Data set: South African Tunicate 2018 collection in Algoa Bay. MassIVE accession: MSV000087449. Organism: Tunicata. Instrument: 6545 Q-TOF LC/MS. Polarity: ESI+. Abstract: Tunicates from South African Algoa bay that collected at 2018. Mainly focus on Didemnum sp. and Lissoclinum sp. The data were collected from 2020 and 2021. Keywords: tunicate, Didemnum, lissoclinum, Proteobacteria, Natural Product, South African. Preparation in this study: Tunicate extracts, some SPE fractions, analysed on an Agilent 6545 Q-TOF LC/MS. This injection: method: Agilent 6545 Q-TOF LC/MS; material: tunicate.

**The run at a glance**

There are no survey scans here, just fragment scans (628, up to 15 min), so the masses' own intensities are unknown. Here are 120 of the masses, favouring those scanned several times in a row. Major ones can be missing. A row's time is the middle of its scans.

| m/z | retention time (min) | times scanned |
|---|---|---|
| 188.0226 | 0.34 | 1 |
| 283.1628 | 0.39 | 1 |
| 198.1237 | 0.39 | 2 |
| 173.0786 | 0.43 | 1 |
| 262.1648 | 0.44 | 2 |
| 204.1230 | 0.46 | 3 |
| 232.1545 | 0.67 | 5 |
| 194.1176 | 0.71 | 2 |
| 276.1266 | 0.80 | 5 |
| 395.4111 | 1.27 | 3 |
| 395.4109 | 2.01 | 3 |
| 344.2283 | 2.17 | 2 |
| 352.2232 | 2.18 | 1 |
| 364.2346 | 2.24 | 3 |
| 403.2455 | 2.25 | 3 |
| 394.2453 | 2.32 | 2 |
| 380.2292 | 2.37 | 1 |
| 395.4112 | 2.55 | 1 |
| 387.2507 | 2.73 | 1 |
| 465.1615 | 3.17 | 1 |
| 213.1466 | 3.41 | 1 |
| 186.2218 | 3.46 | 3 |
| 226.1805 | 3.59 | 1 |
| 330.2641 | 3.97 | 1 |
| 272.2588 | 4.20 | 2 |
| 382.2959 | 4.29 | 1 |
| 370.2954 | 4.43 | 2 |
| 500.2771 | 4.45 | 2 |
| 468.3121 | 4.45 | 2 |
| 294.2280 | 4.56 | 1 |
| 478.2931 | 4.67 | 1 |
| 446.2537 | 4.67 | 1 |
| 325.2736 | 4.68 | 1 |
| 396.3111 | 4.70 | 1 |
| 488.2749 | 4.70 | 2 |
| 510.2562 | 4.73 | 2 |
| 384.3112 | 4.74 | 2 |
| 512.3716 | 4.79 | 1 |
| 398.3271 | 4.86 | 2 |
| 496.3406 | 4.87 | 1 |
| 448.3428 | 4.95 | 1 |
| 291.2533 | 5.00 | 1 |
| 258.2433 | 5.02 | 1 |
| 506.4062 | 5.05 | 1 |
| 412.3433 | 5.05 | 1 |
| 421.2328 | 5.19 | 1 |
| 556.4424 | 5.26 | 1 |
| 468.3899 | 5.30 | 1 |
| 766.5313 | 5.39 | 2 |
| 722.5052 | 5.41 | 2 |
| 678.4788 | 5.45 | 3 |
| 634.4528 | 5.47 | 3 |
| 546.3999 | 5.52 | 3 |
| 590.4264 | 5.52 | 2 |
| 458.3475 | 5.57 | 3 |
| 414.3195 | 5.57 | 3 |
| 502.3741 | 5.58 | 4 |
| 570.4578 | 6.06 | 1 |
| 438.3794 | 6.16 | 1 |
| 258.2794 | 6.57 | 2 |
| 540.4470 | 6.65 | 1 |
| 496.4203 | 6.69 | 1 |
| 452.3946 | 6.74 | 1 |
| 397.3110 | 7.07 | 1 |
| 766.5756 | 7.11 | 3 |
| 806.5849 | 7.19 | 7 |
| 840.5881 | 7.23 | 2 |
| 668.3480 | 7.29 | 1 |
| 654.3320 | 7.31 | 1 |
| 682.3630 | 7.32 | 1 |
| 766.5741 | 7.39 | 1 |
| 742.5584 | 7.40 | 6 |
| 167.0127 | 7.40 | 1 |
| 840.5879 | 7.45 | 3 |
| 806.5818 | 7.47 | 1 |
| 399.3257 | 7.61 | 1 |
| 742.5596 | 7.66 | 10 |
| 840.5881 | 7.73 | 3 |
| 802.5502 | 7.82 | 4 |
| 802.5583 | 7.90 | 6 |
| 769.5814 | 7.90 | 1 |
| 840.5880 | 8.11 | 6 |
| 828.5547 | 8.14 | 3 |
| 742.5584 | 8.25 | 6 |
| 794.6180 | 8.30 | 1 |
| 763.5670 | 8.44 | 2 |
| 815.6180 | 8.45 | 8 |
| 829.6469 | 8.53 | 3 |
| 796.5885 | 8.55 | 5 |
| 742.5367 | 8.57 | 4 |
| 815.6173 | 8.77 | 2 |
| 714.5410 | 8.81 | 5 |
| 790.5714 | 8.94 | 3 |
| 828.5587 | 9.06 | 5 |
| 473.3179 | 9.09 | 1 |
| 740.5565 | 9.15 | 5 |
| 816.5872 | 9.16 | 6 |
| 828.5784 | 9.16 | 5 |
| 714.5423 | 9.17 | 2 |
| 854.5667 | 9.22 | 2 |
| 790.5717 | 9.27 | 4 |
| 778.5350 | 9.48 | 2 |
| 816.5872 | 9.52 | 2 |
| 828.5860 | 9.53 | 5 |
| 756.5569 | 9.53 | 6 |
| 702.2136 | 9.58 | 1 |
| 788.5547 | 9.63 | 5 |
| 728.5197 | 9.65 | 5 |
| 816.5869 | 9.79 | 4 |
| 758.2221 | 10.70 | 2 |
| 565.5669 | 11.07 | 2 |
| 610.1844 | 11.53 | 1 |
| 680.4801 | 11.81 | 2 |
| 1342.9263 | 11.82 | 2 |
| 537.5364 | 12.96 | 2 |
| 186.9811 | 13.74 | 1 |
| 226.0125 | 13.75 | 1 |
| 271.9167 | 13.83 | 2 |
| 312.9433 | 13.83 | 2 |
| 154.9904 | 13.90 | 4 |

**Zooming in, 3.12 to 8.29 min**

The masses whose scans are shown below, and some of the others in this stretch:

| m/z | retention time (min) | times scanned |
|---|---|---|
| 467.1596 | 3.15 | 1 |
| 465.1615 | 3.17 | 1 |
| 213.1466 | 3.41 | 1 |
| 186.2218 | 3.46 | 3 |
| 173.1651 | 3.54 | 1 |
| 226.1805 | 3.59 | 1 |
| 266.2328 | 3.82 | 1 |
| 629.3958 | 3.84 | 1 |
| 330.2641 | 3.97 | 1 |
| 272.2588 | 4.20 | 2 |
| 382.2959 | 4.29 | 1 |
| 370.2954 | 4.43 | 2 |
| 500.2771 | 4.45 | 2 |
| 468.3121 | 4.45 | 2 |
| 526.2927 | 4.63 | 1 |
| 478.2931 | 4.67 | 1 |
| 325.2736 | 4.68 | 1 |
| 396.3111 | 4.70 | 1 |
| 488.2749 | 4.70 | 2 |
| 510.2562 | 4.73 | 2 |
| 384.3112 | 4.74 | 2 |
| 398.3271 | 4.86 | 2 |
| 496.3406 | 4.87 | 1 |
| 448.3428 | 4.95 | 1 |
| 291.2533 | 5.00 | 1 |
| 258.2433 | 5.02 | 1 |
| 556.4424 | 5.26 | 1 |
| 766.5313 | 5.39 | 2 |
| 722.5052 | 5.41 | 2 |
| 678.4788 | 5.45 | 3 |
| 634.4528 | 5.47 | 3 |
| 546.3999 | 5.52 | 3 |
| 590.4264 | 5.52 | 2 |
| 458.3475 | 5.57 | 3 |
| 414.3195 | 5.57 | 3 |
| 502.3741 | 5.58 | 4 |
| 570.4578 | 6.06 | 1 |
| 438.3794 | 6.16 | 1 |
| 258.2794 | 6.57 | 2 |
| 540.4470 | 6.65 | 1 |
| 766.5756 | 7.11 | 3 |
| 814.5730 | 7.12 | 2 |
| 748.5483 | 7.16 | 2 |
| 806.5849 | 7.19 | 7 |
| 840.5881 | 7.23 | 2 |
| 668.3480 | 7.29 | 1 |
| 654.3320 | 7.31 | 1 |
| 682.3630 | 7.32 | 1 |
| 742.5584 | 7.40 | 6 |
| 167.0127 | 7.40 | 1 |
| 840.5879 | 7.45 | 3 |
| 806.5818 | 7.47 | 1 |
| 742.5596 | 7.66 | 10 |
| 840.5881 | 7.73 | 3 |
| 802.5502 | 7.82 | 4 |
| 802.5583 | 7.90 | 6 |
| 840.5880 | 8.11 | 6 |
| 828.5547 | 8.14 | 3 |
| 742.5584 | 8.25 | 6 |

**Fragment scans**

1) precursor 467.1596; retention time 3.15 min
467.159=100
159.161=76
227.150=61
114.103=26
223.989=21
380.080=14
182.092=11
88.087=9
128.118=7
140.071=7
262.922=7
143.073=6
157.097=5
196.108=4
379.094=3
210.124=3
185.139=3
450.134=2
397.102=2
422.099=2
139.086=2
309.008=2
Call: Candidate ion formulas, none certain: C20H27N4O7S+, score 0.47. Small ions: 159.161 C7H19N4+, 88.087 C3H10N3+.

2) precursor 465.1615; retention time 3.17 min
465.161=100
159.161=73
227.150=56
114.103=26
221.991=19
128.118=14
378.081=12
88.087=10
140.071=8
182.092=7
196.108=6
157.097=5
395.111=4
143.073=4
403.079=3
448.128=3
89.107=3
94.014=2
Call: Candidate ion formulas, none certain: C20H25N4O9+, score 0.14. Small ions: 159.161 C7H19N4+, 88.087 C3H10N3+.

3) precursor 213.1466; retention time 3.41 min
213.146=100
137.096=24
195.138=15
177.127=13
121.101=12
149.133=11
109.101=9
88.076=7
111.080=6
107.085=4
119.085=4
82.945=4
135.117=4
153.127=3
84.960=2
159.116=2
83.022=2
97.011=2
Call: Small ions: 149.133 C11H17+, 121.101 C9H13+, 109.101 C8H13+, 107.085 C8H11+.

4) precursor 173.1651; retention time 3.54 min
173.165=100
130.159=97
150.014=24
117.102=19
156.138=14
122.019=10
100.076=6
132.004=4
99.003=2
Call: Tentatively 1,1-dibutylurea, CCCCN(CCCC)C(N)=O (C9H20N2O, [M+H]+). Class: Organic carbonic acids and derivatives.
Ranked candidates for C9H20N2O [M+H]+:
- 1,1-dibutylurea, CCCCN(CCCC)C(N)=O: 53%
- something else: 47%
Annotated peaks:
- 173.165 = C9H21N2O+ (precursor)
- 156.138 = C9H18NO+ loss of NH3
- 130.159 = C8H20N+ loss of HNCO
- 117.102 = C5H13N2O+ loss of C4H8
- 100.076 = C5H10NO+ loss of C4H11N

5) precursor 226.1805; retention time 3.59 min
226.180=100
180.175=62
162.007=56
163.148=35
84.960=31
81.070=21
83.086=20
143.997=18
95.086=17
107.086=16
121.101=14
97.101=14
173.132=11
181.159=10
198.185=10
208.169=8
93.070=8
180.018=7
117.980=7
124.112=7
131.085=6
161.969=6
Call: Best ion formula, uncertain: C13H24NO2+.
Annotated peaks:
- 226.180 = C13H24NO2+ (precursor)
- 208.169 = C13H22NO+ loss of H2O
- 198.185 = C12H24NO+ loss of CO
- 181.159 = C12H21O+ loss of CH3NO
- 180.175 = C12H22N+ loss of CH2O2
- 173.132 = C13H17+ loss of 2 H2O + NH3
- 163.148 = C12H19+ loss of CH5NO2
- 131.085 = C10H11+
- 124.112 = C8H14N+
- 121.101 = C9H13+
- 107.086 = C8H11+
- 97.101 = C7H13+
- 95.086 = C7H11+
- 93.070 = C7H9+
- 83.086 = C6H11+
- 81.070 = C6H9+

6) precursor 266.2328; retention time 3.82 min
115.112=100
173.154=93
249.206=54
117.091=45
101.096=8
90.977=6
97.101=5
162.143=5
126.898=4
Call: Likely Tri(propylene glycol) butyl ether, CCCCOCC(C)OCC(C)OCC(C)O (C13H28O4, [M+NH4]+).
Ranked candidates for C13H28O4 [M+NH4]+:
- Tri(propylene glycol) butyl ether, CCCCOCC(C)OCC(C)OCC(C)O: 71%
- 3-[3-(3-butoxypropoxy)propoxy]propan-1-ol, CCCCOCCCOCCCOCCCO: 8%
- something else: 21%
Annotated peaks:
- 249.206 = C13H29O4+ loss of NH3
- 173.154 = C10H21O2+ from *C(C)COC(C)COCCCC
- 117.091 = C6H13O2+ from *CC(C)OCC(C)O
- 115.112 = C7H15O+ from *C(C)COCCCC
- 101.096 = C6H13O+
- 97.101 = C7H13+

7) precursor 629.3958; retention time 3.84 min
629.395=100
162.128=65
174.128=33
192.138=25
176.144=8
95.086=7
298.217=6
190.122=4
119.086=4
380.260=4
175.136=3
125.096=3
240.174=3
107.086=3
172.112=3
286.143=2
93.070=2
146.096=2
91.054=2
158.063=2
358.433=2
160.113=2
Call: Small ions: 174.128 C12H16N+, 162.128 C11H16N+, 119.086 C9H11+, 95.086 C7H11+.

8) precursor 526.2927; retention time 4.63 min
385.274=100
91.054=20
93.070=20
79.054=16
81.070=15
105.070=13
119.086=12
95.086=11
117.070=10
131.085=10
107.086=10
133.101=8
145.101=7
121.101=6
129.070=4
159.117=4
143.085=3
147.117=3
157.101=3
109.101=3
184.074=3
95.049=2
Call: lysophosphatidylethanolamine; LPE 22:6; C27H44NO7P; [M+H]+.
Annotated peaks:
- 385.274 = C25H37O3+
- 145.101 = C11H13+
- 133.101 = C10H13+
- 131.085 = C10H11+
- 121.101 = C9H13+
- 119.086 = C9H11+
- 117.070 = C9H9+
- 107.086 = C8H11+
- 105.070 = C8H9+
- 95.086 = C7H11+
- 93.070 = C7H9+
- 91.054 = C7H7+
- 81.070 = C6H9+
- 79.054 = C6H7+

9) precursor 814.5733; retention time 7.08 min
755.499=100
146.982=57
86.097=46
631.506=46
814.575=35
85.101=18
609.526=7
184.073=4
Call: [M+Na]+ of PC O-38:6, C46H82NO7P.
Annotated peaks:
- 814.575 = C46H82NNaO7P+ (precursor)
- 755.499 = C43H73NaO7P+ loss of C3H9N
- 146.982 = C2H5NaO4P+
- 86.097 = C5H12N+
- 85.101 = C6H13+

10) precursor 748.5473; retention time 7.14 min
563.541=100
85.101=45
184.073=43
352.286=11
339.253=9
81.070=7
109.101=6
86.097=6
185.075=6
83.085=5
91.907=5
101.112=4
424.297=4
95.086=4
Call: Likely formula C40H78NO9P ([M+H]+, ion C40H79NO9P+).
Annotated peaks:
- 563.541 = C37H71O3+
- 352.286 = C21H38NO3+
- 339.253 = C20H35O4+
- 184.073 = C5H15NO4P+
- 109.101 = C8H13+
- 86.097 = C5H12N+
- 85.101 = C6H13+
- 83.085 = C6H11+
- 81.070 = C6H9+

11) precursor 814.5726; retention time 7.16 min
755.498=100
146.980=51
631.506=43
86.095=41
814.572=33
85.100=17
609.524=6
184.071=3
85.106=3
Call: [M+Na]+ of PC O-38:6, C46H82NO7P.
Annotated peaks:
- 814.572 = C46H82NNaO7P+ (precursor)
- 755.498 = C43H73NaO7P+ loss of C3H9N

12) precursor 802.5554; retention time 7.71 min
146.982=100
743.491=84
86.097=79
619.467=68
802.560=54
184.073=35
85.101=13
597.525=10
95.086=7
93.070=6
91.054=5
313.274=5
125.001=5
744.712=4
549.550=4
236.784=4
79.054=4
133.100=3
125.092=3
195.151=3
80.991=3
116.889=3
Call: Small ions: 95.086 C7H11+, 93.070 C7H9+, 91.054 C7H7+, 86.097 C5H12N+, 85.101 C6H13+.

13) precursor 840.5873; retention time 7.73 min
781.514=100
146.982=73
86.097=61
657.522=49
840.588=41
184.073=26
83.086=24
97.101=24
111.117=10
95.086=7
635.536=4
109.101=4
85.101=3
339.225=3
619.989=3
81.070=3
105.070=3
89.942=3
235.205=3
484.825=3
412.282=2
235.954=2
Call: Likely the lipid PC O-40:7 (C48H84NO7P, [M+Na]+).
Annotated peaks:
- 840.588 = C48H84NNaO7P+ (precursor)
- 781.514 = C45H75NaO7P+ loss of C3H9N
- 146.982 = C2H5NaO4P+
- 111.117 = C8H15+
- 97.101 = C7H13+
- 95.086 = C7H11+
- 86.097 = C5H12N+
- 83.086 = C6H11+

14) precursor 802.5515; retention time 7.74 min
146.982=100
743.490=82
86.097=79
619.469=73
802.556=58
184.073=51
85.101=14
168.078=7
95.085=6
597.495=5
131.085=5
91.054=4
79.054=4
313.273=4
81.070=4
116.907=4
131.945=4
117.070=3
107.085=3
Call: Small ions: 95.085 C7H11+, 86.097 C5H12N+, 85.101 C6H13+.

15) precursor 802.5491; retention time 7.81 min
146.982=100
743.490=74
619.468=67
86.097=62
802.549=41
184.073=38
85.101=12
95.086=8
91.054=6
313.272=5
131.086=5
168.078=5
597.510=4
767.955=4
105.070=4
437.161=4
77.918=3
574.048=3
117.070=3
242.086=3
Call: Small ions: 131.086 C10H11+, 95.086 C7H11+, 91.054 C7H7+, 86.097 C5H12N+, 85.101 C6H13+.

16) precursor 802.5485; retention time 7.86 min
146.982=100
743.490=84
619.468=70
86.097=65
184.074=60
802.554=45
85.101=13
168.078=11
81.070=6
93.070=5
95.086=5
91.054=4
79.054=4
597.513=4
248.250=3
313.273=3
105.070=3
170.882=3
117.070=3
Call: Small ions: 93.070 C7H9+, 86.097 C5H12N+, 85.101 C6H13+, 81.070 C6H9+.

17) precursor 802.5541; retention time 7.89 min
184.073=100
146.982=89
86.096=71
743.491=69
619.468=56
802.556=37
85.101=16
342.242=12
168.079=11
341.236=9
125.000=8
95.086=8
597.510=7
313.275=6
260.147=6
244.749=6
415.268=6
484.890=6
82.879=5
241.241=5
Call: Small ions: 95.086 C7H11+, 86.096 C5H12N+, 85.101 C6H13+.

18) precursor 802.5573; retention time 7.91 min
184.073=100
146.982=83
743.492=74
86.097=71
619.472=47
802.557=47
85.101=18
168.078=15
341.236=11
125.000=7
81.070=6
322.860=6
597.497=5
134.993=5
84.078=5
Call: Small ions: 86.097 C5H12N+, 85.101 C6H13+, 81.070 C6H9+.

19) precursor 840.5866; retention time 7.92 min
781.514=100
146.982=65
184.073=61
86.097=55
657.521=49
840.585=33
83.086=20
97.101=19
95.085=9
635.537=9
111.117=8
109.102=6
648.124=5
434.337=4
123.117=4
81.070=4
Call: Likely the lipid PC O-40:7 (C48H84NO7P, [M+Na]+).
Annotated peaks:
- 840.585 = C48H84NNaO7P+ (precursor)
- 781.514 = C45H75NaO7P+ loss of C3H9N
- 146.982 = C2H5NaO4P+
- 111.117 = C8H15+
- 109.102 = C8H13+
- 97.101 = C7H13+
- 95.085 = C7H11+
- 86.097 = C5H12N+
- 83.086 = C6H11+

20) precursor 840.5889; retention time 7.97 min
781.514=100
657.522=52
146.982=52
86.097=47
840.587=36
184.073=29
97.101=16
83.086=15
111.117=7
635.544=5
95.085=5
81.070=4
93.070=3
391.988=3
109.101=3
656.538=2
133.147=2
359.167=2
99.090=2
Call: Likely the lipid PC O-40:7 (C48H84NO7P, [M+Na]+).
Annotated peaks:
- 840.587 = C48H84NNaO7P+ (precursor)
- 781.514 = C45H75NaO7P+ loss of C3H9N
- 146.982 = C2H5NaO4P+
- 111.117 = C8H15+
- 97.101 = C7H13+
- 95.085 = C7H11+
- 86.097 = C5H12N+
- 83.086 = C6H11+
- 81.070 = C6H9+

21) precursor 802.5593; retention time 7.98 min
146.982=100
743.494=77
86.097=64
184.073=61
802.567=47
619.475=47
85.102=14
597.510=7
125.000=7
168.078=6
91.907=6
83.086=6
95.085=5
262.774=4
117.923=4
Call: Small ions: 95.085 C7H11+, 86.097 C5H12N+, 85.102 C6H13+, 83.086 C6H11+.

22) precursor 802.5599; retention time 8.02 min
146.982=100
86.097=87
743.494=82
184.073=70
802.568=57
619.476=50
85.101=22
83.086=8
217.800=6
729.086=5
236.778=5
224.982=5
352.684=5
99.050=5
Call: Small ions: 86.097 C5H12N+, 85.101 C6H13+, 83.086 C6H11+.

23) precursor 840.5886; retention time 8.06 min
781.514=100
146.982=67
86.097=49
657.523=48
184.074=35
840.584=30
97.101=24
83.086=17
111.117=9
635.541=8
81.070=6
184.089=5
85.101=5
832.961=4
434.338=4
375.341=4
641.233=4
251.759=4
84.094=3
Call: Likely the lipid PC O-40:7 (C48H84NO7P, [M+Na]+).
Annotated peaks:
- 840.584 = C48H84NNaO7P+ (precursor)
- 781.514 = C45H75NaO7P+ loss of C3H9N
- 146.982 = C2H5NaO4P+
- 111.117 = C8H15+
- 97.101 = C7H13+
- 86.097 = C5H12N+
- 85.101 = C6H13+
- 83.086 = C6H11+
- 81.070 = C6H9+

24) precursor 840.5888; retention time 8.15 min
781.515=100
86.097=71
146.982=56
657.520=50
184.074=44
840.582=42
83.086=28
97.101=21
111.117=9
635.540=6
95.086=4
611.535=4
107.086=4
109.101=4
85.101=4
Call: Likely the lipid PC O-40:7 (C48H84NO7P, [M+Na]+).
Annotated peaks:
- 840.582 = C48H84NNaO7P+ (precursor)
- 781.515 = C45H75NaO7P+ loss of C3H9N
- 146.982 = C2H5NaO4P+
- 111.117 = C8H15+
- 97.101 = C7H13+
- 95.086 = C7H11+
- 86.097 = C5H12N+
- 83.086 = C6H11+

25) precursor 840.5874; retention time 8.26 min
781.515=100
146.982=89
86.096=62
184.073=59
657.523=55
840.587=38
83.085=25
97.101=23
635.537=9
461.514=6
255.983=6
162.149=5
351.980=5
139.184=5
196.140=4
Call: Likely the lipid PC O-40:7 (C48H84NO7P, [M+Na]+).
Annotated peaks:
- 840.587 = C48H84NNaO7P+ (precursor)
- 781.515 = C45H75NaO7P+ loss of C3H9N
- 162.149 = C8H20NO2+
- 146.982 = C2H5NaO4P+
- 97.101 = C7H13+
- 86.096 = C5H12N+
- 83.085 = C6H11+

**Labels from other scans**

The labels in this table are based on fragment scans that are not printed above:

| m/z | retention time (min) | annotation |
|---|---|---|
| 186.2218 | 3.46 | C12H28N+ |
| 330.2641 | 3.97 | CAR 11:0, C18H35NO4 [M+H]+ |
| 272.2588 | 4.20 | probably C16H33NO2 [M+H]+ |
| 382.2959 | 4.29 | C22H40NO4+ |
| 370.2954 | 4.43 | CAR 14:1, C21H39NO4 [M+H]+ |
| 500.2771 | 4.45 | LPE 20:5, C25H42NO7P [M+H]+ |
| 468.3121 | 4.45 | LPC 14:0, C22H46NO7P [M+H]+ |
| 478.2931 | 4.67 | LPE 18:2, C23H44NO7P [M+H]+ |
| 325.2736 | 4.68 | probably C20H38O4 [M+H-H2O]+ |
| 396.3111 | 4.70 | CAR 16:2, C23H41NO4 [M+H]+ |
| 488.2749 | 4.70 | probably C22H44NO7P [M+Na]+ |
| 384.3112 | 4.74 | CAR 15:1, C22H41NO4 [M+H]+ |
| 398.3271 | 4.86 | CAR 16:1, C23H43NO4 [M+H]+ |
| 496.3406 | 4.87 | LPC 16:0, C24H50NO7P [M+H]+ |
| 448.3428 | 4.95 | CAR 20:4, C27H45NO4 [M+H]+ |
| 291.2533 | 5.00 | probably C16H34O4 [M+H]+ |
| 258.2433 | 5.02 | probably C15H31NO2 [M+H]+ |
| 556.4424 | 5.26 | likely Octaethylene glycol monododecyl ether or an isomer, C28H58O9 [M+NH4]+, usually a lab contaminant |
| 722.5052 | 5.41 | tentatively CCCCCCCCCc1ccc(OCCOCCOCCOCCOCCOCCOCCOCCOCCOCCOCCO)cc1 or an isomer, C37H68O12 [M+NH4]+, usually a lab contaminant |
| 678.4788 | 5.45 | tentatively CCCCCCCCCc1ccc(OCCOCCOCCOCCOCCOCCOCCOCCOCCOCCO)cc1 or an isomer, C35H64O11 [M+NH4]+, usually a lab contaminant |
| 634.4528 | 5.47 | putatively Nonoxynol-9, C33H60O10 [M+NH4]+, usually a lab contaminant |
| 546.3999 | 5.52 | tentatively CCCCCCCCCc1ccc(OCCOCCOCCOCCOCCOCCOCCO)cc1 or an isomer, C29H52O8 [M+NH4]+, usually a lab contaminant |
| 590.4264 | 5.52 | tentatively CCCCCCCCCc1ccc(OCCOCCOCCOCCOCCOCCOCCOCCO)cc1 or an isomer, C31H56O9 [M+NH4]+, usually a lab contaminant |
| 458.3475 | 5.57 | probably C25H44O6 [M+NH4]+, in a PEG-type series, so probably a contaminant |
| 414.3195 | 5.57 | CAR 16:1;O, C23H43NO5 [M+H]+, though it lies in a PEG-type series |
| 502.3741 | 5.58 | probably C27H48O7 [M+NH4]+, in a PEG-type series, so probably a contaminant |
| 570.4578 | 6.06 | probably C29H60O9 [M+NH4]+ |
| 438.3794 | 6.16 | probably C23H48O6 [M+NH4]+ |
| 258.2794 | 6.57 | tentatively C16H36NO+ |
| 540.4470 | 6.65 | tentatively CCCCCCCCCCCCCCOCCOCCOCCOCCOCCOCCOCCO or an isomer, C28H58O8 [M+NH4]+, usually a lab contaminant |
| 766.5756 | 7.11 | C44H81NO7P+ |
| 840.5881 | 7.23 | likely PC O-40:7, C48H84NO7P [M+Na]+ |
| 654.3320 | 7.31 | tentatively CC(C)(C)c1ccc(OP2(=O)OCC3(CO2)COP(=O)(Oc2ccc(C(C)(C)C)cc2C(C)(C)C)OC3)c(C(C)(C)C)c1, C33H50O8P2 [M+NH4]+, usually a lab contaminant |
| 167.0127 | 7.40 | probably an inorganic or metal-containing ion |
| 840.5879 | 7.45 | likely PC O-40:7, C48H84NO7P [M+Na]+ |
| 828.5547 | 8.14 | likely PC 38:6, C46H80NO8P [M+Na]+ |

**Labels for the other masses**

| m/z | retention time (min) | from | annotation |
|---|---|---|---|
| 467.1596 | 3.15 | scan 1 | unknown |
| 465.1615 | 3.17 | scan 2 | unknown |
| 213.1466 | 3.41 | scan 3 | unknown |
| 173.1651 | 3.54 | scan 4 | tentatively 1,1-dibutylurea, C9H20N2O [M+H]+ |
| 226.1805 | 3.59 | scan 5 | tentatively C13H24NO2+ |
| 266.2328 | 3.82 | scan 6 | likely Tri(propylene glycol) butyl ether, C13H28O4 [M+NH4]+, usually a lab contaminant |
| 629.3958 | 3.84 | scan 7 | unknown |
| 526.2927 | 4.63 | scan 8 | LPE 22:6, C27H44NO7P [M+H]+ |
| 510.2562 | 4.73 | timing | probably [M+2Na-H]+ of the molecule that gives 488.2749 (C22H44NO7P) |
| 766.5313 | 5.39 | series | likely a PEG-type polymer or detergent, in a series with steps of C2H4O |
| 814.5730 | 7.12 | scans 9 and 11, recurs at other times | PC O-38:6, C46H82NO7P [M+Na]+ (perhaps background, or a peak's tail) |
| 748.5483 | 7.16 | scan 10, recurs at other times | probably C40H78NO9P [M+H]+ (perhaps background, or a peak's tail) |
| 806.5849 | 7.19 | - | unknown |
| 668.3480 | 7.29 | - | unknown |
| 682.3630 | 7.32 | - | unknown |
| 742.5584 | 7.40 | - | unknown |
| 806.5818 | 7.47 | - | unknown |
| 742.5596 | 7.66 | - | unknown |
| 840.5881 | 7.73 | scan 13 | likely PC O-40:7, C48H84NO7P [M+Na]+ |
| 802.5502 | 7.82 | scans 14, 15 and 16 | unknown |
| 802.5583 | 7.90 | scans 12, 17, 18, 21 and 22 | unknown |
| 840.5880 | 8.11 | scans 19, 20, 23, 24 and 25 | likely PC O-40:7, C48H84NO7P [M+Na]+ |
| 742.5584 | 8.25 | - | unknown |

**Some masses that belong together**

- At 4.70 min, 2 masses probably come from one molecule, C22H44NO7P: 488.2749 [M+Na]+ and 510.2562 [M+2Na-H]+.